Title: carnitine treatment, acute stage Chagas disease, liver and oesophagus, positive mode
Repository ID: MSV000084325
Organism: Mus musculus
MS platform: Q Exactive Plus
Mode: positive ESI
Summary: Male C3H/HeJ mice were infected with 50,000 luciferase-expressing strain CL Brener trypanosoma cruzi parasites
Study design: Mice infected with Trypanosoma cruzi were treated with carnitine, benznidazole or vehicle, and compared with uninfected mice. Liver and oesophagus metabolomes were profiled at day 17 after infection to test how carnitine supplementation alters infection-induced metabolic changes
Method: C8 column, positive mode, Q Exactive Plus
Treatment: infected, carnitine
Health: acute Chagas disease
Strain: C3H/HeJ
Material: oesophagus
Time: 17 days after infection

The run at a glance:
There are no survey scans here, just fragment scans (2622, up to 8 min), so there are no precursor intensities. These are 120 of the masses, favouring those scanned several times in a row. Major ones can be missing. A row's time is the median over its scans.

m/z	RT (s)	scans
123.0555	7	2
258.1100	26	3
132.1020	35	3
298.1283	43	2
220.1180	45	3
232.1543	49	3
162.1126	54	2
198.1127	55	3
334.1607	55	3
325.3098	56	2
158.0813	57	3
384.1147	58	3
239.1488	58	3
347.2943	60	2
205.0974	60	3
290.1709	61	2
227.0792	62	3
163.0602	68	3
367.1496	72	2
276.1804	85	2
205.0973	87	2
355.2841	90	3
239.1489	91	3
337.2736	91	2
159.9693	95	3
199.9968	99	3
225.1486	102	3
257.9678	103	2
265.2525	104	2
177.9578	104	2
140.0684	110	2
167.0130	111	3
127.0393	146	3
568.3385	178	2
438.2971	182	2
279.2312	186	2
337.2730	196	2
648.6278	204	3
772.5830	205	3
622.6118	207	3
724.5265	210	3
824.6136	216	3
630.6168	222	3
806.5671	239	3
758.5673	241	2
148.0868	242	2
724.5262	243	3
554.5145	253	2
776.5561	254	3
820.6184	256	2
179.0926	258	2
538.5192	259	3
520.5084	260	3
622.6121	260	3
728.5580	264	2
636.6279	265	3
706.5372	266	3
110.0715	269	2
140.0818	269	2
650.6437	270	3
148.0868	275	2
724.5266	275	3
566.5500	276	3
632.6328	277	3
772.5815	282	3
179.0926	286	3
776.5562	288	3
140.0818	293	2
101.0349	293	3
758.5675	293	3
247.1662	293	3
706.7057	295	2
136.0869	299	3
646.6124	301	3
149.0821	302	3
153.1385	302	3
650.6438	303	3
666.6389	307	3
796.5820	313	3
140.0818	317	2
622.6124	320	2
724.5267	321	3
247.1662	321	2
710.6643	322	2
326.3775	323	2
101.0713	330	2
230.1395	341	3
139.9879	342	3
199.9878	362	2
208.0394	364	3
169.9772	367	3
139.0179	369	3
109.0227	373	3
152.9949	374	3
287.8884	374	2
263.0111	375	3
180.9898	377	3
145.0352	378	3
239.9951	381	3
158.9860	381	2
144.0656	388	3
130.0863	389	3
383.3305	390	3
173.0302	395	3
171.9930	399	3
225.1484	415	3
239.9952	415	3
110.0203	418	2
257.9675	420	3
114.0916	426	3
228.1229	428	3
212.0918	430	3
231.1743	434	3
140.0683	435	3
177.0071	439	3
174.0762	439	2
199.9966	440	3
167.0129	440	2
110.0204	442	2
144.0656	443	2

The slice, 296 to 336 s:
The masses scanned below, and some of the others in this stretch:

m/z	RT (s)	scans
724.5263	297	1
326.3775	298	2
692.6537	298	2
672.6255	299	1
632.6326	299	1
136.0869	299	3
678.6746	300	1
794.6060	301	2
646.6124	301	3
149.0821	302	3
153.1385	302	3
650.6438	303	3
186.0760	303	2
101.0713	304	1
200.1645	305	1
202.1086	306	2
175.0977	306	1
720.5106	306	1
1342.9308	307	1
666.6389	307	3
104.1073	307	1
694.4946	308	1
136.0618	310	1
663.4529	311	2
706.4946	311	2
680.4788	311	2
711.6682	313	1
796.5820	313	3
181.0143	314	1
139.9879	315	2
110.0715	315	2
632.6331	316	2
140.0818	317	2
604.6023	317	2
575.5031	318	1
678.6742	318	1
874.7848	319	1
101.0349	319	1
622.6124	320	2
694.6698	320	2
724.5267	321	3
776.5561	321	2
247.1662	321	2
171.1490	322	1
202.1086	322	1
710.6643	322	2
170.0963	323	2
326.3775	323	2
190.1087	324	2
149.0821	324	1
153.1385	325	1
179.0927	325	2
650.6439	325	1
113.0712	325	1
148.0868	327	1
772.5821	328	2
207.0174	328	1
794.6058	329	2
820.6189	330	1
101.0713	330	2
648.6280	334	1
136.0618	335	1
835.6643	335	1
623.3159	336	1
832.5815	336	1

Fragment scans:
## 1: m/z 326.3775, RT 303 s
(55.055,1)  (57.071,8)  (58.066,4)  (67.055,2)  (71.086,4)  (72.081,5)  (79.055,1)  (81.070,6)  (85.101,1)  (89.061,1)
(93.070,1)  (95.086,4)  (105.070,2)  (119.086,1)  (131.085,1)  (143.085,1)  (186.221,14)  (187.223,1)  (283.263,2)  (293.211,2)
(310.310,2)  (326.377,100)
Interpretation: Likely Didecyl-dimethylammonium, CCCCCCCCCC[N+](C)(C)CCCCCCCCCC or a close isomer (C22H48N, [M]+). Estimated probability 0.88. Class: Organonitrogen compounds.
Peak formulas, by exact mass: 55.055 C4H7+; 57.071 C4H9+; 58.066 C3H8N+; 71.086 C5H11+; 72.081 C4H10N+; 85.101 C6H13+; 186.221 C12H28N+; 326.377 C22H48N+ precursor

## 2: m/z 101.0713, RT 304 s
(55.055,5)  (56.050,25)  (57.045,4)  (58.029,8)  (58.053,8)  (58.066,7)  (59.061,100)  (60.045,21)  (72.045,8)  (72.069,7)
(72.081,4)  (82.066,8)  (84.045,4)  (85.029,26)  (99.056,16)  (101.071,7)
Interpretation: Likely formula C4H8N2O ([M+H]+, ion C4H9N2O+). Estimated probability 0.81.
Peak formulas, by exact mass: 56.050 C3H6N+ (loss of CH3NO); 58.029 C2H4NO+ (loss of C2H5N); 58.066 C3H8N+ (loss of HNCO); 59.061 C2H7N2+ (loss of C2H2O); 60.045 C2H6NO+ (loss of C2H3N); 72.045 C3H6NO+ (loss of CH3N); 84.045 C4H6NO+ (loss of NH3); 101.071 C4H9N2O+ precursor

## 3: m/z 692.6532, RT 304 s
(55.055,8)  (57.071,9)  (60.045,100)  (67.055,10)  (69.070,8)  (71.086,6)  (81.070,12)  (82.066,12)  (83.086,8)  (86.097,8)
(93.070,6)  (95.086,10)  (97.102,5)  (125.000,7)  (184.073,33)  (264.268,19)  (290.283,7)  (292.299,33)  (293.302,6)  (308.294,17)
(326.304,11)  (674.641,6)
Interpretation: Fragments with one fitting formula: 95.086 C7H11+, 93.070 C7H9+, 86.097 C5H12N+, 83.086 C6H11+, 82.066 C5H8N+, 81.070 C6H9+, 71.086 C5H11+, 69.070 C5H9+, 67.055 C5H7+, 60.045 C2H6NO+, 57.071 C4H9+, 55.055 C4H7+.

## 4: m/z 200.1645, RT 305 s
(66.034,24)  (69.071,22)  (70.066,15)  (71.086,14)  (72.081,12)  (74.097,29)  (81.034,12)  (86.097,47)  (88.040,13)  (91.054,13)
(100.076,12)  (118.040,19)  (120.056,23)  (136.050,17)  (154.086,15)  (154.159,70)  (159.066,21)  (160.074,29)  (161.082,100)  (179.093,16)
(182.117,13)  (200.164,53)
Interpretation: Likely formula C11H21NO2 ([M+H]+, ion C11H22NO2+). Estimated probability 0.77.
Peak formulas, by exact mass: 66.034 C4H4N+; 69.071 C5H9+; 70.066 C4H8N+; 71.086 C5H11+; 72.081 C4H10N+; 74.097 C4H12N+; 81.034 C5H5O+; 86.097 C5H12N+; 88.040 C3H6NO2+; 91.054 C7H7+; 100.076 C5H10NO+; 154.159 C10H20N+ (loss of CH2O2); 200.164 C11H22NO2+ precursor

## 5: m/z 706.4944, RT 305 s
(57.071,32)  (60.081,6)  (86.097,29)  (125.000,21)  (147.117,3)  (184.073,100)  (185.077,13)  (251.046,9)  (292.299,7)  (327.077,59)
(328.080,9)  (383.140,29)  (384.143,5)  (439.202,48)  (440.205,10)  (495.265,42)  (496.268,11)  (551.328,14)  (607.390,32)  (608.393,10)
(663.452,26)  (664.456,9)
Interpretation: Fragments with one fitting formula: 86.097 C5H12N+, 60.081 C3H10N+, 57.071 C4H9+.

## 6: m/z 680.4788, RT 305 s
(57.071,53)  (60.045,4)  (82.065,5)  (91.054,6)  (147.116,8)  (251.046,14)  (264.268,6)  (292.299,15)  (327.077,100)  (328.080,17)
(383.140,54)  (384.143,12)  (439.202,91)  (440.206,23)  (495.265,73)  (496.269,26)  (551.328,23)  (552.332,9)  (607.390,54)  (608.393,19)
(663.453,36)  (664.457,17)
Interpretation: Likely Tris(2,4-di-tert-butylphenyl)phosphate, CC(C)(C)c1ccc(OP(=O)(Oc2ccc(C(C)(C)C)cc2C(C)(C)C)Oc2ccc(C(C)(C)C)cc2C(C)(C)C)c(C(C)(C)C)c1 (C42H63O4P, [M+NH4]+). Estimated probability 0.72.
Candidates for C42H63O4P [M+NH4]+, with the chance of each: Tris(2,4-di-tert-butylphenyl)phosphate, CC(C)(C)c1ccc(OP(=O)(Oc2ccc(C(C)(C)C)cc2C(C)(C)C)Oc2ccc(C(C)(C)C)cc2C(C)(C)C)c(C(C)(C)C)c1: 0.72; not listed: 0.28
Peak formulas, by exact mass: 57.071 C4H9+ (piece *C(C)(C)C); 91.054 C7H7+; 147.116 C11H15+; 264.268 C18H34N+; 292.299 C20H38N+; 327.077 C18H16O4P+; 383.140 C22H24O4P+; 439.202 C26H32O4P+; 495.265 C30H40O4P+; 551.328 C34H48O4P+; 607.390 C38H56O4P+ (loss of C4H11N); 663.453 C42H64O4P+ (loss of NH3)

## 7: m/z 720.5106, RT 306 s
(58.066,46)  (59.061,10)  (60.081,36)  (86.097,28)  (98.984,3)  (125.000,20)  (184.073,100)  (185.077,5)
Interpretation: Fragments with one fitting formula: 86.097 C5H12N+, 60.081 C3H10N+, 59.061 C2H7N2+, 58.066 C3H8N+.

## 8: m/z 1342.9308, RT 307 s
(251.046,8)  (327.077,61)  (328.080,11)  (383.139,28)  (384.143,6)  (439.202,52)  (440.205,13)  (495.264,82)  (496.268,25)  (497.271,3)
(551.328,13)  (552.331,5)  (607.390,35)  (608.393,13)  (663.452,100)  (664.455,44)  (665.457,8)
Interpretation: Ion formula C84H130NO8P2+; adduct and structure open. Another ion of the same compound would help confirm this.

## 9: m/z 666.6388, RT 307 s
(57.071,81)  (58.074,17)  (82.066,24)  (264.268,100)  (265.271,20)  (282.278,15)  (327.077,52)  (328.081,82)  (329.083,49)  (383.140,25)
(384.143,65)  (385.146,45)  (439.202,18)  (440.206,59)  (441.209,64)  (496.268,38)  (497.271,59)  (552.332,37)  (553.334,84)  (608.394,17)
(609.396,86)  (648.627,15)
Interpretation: Likely formula C42H83NO4 ([M+H]+, ion C42H84NO4+). Some main peaks are unassigned, so the spectrum may be mixed.

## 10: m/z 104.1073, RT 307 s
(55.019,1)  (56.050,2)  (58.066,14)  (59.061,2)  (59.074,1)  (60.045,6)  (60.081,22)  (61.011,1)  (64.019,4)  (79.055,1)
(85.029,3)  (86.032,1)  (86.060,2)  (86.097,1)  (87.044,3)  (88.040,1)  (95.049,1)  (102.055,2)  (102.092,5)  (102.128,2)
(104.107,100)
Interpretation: Ion formula probably C5H14NO+. Estimated probability 0.83.
Peak formulas, by exact mass: 56.050 C3H6N+; 58.066 C3H8N+ (loss of C2H6O); 60.045 C2H6NO+ (loss of C3H8); 60.081 C3H10N+ (loss of C2H4O); 86.097 C5H12N+ (loss of H2O); 104.107 C5H14NO+ precursor

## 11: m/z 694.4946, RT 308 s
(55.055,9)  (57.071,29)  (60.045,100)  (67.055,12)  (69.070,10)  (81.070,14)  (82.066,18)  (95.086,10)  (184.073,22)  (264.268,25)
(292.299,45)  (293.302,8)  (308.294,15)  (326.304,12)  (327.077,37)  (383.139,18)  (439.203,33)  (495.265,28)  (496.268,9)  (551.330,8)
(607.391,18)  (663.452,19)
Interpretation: Neutral losses: CH5N to 663.452. Fragments with one fitting formula: 95.086 C7H11+, 82.066 C5H8N+, 81.070 C6H9+, 69.070 C5H9+, 67.055 C5H7+, 60.045 C2H6NO+, 57.071 C4H9+, 55.055 C4H7+.

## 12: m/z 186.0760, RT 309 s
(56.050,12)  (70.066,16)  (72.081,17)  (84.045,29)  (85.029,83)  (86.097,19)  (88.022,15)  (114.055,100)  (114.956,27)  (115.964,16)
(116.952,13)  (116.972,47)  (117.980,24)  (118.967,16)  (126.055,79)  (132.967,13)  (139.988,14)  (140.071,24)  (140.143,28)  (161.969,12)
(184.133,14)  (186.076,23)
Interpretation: Ion formula probably C8H12NO4+. Another ion of the same compound would help confirm this. Estimated probability 0.87.
Peak formulas, by exact mass: 56.050 C3H6N+; 70.066 C4H8N+; 72.081 C4H10N+; 84.045 C4H6NO+; 85.029 C4H5O2+; 86.097 C5H12N+ (loss of C3O4); 114.055 C5H8NO2+ (loss of C3H4O2); 126.055 C6H8NO2+ (loss of C2H4O2); 140.071 C7H10NO2+ (loss of CH2O2)

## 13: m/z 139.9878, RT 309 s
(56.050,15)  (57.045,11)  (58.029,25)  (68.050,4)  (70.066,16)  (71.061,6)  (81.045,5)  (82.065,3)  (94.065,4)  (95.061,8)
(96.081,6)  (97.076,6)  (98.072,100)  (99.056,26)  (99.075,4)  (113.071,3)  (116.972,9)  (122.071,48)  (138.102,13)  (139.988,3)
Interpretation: Not annotated.

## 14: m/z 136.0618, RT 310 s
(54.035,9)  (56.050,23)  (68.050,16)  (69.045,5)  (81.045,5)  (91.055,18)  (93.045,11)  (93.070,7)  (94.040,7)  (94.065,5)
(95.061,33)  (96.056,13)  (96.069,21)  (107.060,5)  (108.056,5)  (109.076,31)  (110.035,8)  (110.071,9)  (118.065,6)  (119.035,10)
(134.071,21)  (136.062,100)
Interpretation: Ion formula C5H6N5+; adduct and structure open.

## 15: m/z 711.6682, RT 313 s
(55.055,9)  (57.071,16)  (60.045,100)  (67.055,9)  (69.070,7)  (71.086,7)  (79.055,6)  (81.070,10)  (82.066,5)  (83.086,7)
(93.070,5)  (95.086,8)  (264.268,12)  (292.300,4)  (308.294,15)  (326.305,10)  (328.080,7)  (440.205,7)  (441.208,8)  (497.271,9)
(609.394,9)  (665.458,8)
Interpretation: Likely the lipid Cer 44:1;O4 (C44H87NO5, [M+H]+). What was isolated is the M+1 isotope of that ion. Estimated probability 0.77.

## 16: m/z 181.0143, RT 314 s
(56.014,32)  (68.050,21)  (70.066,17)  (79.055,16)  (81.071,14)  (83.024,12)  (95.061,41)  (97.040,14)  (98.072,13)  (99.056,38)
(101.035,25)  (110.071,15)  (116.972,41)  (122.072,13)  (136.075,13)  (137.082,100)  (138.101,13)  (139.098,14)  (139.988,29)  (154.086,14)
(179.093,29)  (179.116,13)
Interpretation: Fragments with one fitting formula: 101.035 C3H5N2O2+.

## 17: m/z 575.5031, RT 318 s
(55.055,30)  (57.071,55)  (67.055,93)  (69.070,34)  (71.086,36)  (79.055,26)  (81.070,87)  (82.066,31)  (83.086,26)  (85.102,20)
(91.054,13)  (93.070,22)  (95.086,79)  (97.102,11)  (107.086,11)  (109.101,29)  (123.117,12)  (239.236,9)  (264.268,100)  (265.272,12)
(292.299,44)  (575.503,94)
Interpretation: Ion formula probably C37H67O4+. The call may need more than this one scan. Estimated probability 0.61.
Peak formulas, by exact mass: 55.055 C4H7+; 57.071 C4H9+; 67.055 C5H7+; 69.070 C5H9+; 71.086 C5H11+; 79.055 C6H7+; 81.070 C6H9+; 83.086 C6H11+; 85.102 C6H13+; 91.054 C7H7+; 93.070 C7H9+; 95.086 C7H11+; 97.102 C7H13+; 107.086 C8H11+; 109.101 C8H13+; 123.117 C9H15+; 239.236 C16H31O+; 575.503 C37H67O4+ precursor

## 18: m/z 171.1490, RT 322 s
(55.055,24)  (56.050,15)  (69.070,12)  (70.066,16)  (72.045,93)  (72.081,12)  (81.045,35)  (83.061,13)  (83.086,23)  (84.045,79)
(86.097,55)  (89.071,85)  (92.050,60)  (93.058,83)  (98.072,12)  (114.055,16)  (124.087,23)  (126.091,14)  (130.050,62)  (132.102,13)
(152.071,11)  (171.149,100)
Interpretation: Ion formula probably C9H19N2O+. Estimated probability 0.57.
Peak formulas, by exact mass: 55.055 C4H7+; 56.050 C3H6N+; 69.070 C5H9+; 70.066 C4H8N+; 72.045 C3H6NO+ (loss of C6H13N); 72.081 C4H10N+ (loss of C5H9NO); 81.045 C4H5N2+; 83.061 C4H7N2+ (loss of C5H12O); 83.086 C6H11+ (loss of C3H8N2O); 84.045 C4H6NO+ (loss of C5H13N); 86.097 C5H12N+ (loss of C4H7NO); 89.071 C3H9N2O+ (loss of C6H10); 92.050 C6H6N+; 93.058 C6H7N+•; 126.091 C7H12NO+ (loss of C2H7N); 171.149 C9H19N2O+ precursor

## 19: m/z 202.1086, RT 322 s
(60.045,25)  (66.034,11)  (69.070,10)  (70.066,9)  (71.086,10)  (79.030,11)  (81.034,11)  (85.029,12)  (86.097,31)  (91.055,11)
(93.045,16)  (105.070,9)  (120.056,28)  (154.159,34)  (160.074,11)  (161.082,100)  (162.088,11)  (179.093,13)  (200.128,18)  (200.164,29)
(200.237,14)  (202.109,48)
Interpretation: Ion formula probably C10H12N5+. This scan alone may not settle the call.

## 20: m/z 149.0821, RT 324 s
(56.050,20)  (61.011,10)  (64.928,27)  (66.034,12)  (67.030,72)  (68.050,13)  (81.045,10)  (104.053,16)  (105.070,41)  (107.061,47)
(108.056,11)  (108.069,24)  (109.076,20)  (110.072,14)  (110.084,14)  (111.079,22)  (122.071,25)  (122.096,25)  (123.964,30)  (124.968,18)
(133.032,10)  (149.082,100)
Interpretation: Likely formula C7H8N4 ([M+H]+, ion C7H9N4+). Estimated probability 0.83.
Candidates for C7H8N4 [M+H]+, with the chance of each: (4,6-Dimethylpyrimidin-2-yl)cyanamide, Cc1cc(C)nc(NC#N)n1: 0.12; 5,7-dimethyl-[1,2,4]triazolo[1,5-a]pyrimidine, Cc1cc(C)n2ncnc2n1: 0.05; (2,6-dimethylpyrimidin-4-yl)cyanamide, Cc1cc(NC#N)nc(C)n1: 0.04; not listed: 0.79
Peak formulas, by exact mass: 56.050 C3H6N+ (loss of C4H3N3); 66.034 C4H4N+ (loss of C3H5N3); 67.030 C3H3N2+ (loss of C4H6N2); 68.050 C4H6N+ (loss of C3H3N3); 81.045 C4H5N2+ (loss of C3H4N2); 107.061 C6H7N2+ (loss of CH2N2); 108.056 C5H6N3+ (loss of C2H3N); 108.069 C6H8N2+•; 109.076 C6H9N2+ (loss of CN2); 110.072 C5H8N3+ (loss of C2HN); 122.071 C6H8N3+ (loss of HCN); 149.082 C7H9N4+ precursor

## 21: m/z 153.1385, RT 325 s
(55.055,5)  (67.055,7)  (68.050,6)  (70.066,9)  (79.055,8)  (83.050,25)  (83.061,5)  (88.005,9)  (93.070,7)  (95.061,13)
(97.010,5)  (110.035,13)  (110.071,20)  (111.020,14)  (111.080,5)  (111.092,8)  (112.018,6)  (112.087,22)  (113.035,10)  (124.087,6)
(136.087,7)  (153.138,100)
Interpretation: Ion formula C9H17N2+; adduct and structure open. This scan alone may not settle the call.

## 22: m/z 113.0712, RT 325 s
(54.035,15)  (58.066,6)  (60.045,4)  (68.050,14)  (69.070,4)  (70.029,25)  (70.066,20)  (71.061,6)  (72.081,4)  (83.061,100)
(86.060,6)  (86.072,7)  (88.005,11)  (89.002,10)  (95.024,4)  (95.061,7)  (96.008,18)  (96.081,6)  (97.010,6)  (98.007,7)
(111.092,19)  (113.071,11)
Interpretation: Likely formula C5H8N2O ([M+H]+, ion C5H9N2O+). Estimated probability 0.86.
Peak formulas, by exact mass: 54.035 C3H4N+ (loss of C2H5NO); 58.066 C3H8N+ (loss of C2HNO); 68.050 C4H6N+ (loss of CH3NO); 70.029 C3H4NO+ (loss of C2H5N); 70.066 C4H8N+ (loss of HNCO); 71.061 C3H7N2+ (loss of C2H2O); 83.061 C4H7N2+ (loss of CH2O); 86.060 C4H8NO+ (loss of HCN); 95.061 C5H7N2+ (loss of H2O); 113.071 C5H9N2O+ precursor

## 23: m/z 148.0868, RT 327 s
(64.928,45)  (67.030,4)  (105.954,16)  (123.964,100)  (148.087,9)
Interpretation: Ion formula probably C8H10N3+. Some main peaks are unassigned, so the spectrum may be mixed.

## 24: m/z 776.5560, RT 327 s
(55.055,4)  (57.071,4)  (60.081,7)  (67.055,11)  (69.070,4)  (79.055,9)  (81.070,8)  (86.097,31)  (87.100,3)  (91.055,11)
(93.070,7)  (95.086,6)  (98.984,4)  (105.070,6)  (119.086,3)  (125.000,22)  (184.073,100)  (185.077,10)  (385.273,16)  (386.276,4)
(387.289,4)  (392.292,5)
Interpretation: Ion formula probably C45H79NO7P+. Estimated probability 0.85.
Peak formulas, by exact mass: 55.055 C4H7+; 60.081 C3H10N+; 67.055 C5H7+; 69.070 C5H9+; 79.055 C6H7+; 81.070 C6H9+; 86.097 C5H12N+; 91.055 C7H7+; 93.070 C7H9+; 95.086 C7H11+; 98.984 H4O4P+; 105.070 C8H9+; 125.000 C2H6O4P+; 184.073 C5H15NO4P+; 392.292 C20H43NO4P+

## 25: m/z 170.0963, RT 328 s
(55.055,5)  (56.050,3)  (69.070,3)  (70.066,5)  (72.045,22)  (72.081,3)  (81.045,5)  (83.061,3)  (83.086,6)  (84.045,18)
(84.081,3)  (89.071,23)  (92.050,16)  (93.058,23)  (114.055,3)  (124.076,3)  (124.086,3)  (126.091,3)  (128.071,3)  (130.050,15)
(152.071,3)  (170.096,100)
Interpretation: Ion formula C12H12N+; adduct and structure open.

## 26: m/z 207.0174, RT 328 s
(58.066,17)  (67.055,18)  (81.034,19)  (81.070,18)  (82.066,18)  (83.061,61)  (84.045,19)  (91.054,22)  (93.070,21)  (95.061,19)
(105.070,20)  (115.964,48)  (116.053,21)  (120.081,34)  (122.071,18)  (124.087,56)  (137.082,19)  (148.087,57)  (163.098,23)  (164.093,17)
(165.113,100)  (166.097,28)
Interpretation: Fragments with one fitting formula: 95.061 C5H7N2+, 84.045 C4H6NO+, 83.061 C4H7N2+, 58.066 C3H8N+.

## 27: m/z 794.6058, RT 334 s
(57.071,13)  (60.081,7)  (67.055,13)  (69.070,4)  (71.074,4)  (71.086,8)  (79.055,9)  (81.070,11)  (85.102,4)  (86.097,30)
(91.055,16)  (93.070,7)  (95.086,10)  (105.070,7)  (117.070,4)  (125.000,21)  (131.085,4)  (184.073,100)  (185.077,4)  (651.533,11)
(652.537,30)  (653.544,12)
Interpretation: Level 3: PC O-38:5 | C46H84NO7P | [M+H]+.
Peak formulas, by exact mass: 57.071 C4H9+; 60.081 C3H10N+; 67.055 C5H7+; 69.070 C5H9+; 71.086 C5H11+; 79.055 C6H7+; 81.070 C6H9+; 85.102 C6H13+; 86.097 C5H12N+; 91.055 C7H7+; 93.070 C7H9+; 95.086 C7H11+; 105.070 C8H9+; 117.070 C9H9+; 125.000 C2H6O4P+; 131.085 C10H11+; 184.073 C5H15NO4P+

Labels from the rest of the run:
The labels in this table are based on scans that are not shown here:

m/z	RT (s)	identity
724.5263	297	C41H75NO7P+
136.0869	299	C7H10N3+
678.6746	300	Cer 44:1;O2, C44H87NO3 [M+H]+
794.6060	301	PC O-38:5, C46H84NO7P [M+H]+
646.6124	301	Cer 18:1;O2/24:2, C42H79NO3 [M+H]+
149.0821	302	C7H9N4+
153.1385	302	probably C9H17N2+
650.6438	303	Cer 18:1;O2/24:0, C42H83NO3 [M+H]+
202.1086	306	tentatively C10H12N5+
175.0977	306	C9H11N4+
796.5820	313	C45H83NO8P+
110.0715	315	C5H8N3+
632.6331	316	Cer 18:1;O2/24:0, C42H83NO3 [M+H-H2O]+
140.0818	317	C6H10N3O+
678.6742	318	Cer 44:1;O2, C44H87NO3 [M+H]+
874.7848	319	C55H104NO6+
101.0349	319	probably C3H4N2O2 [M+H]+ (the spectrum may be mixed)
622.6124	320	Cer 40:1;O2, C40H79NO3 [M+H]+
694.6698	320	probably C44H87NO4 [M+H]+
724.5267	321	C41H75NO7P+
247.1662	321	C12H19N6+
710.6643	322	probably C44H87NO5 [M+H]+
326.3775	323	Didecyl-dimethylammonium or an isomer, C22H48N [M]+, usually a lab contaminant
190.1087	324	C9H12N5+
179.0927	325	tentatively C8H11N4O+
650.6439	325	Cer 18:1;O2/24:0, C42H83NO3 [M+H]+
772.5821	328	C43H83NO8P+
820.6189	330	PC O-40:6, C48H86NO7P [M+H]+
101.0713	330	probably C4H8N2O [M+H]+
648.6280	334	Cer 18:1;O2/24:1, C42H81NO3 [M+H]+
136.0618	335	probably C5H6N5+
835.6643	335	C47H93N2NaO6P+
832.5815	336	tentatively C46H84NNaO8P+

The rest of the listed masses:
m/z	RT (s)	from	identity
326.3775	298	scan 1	likely Didecyl-dimethylammonium or an isomer, C22H48N [M]+, usually a lab contaminant
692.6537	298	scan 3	not assigned
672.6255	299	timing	probably [M+Na]+ of the molecule that gives 650.6438 (Cer 18:1;O2/24:0)
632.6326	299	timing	probably [M+H-H2O]+ of the molecule that gives 650.6438 (Cer 18:1;O2/24:0)
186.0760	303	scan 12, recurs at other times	tentatively C8H12NO4+ (perhaps background, or a peak's tail)
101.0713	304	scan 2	probably C4H8N2O [M+H]+
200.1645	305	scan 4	probably C11H21NO2 [M+H]+
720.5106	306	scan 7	not assigned
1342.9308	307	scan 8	probably C84H130NO8P2+
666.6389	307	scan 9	probably C42H83NO4 [M+H]+ (the spectrum may be mixed)
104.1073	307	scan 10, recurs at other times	tentatively C5H14NO+ (perhaps background, or a peak's tail)
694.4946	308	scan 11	not assigned
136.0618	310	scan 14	probably C5H6N5+
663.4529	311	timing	probably [M+H]+ of the molecule that gives 680.4788 (likely Tris(2,4-di-tert-butylphenyl)phosphate), usually a lab contaminant
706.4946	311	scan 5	not assigned
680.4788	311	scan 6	likely Tris(2,4-di-tert-butylphenyl)phosphate, C42H63O4P [M+NH4]+, usually a lab contaminant
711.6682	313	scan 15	perhaps an isotope peak of C44H88NO5+
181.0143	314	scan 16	not assigned
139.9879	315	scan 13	not assigned
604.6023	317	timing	probably [M+H-H2O]+ of the molecule that gives 622.6124 (Cer 40:1;O2)
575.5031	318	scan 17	tentatively C37H67O4+
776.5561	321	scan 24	tentatively C45H79NO7P+
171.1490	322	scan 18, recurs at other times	tentatively C9H19N2O+ (perhaps background, or a peak's tail)
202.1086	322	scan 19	tentatively C10H12N5+
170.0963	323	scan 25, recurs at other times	probably C12H12N+ (perhaps background, or a peak's tail)
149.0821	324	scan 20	probably C7H8N4 [M+H]+
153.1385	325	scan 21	probably C9H17N2+
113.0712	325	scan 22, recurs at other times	probably C5H8N2O [M+H]+ (perhaps background, or a peak's tail)
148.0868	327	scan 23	tentatively C8H10N3+ (the spectrum may be mixed)
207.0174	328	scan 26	not assigned
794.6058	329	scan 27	PC O-38:5, C46H84NO7P [M+H]+
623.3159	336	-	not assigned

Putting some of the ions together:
- At 303 s, 3 masses probably come from one molecule, Cer 18:1;O2/24:0 (C42H83NO3): 650.6438 [M+H]+, 672.6255 [M+Na]+ and 632.6326 [M+H-H2O]+.
- At 311 s, 2 masses probably come from one molecule, likely Tris(2,4-di-tert-butylphenyl)phosphate (C42H63O4P), usually a lab contaminant: 680.4788 [M+NH4]+ and 663.4529 [M+H]+.
- At 320 s, 2 masses probably come from one molecule, Cer 40:1;O2 (C40H79NO3): 622.6124 [M+H]+ and 604.6023 [M+H-H2O]+.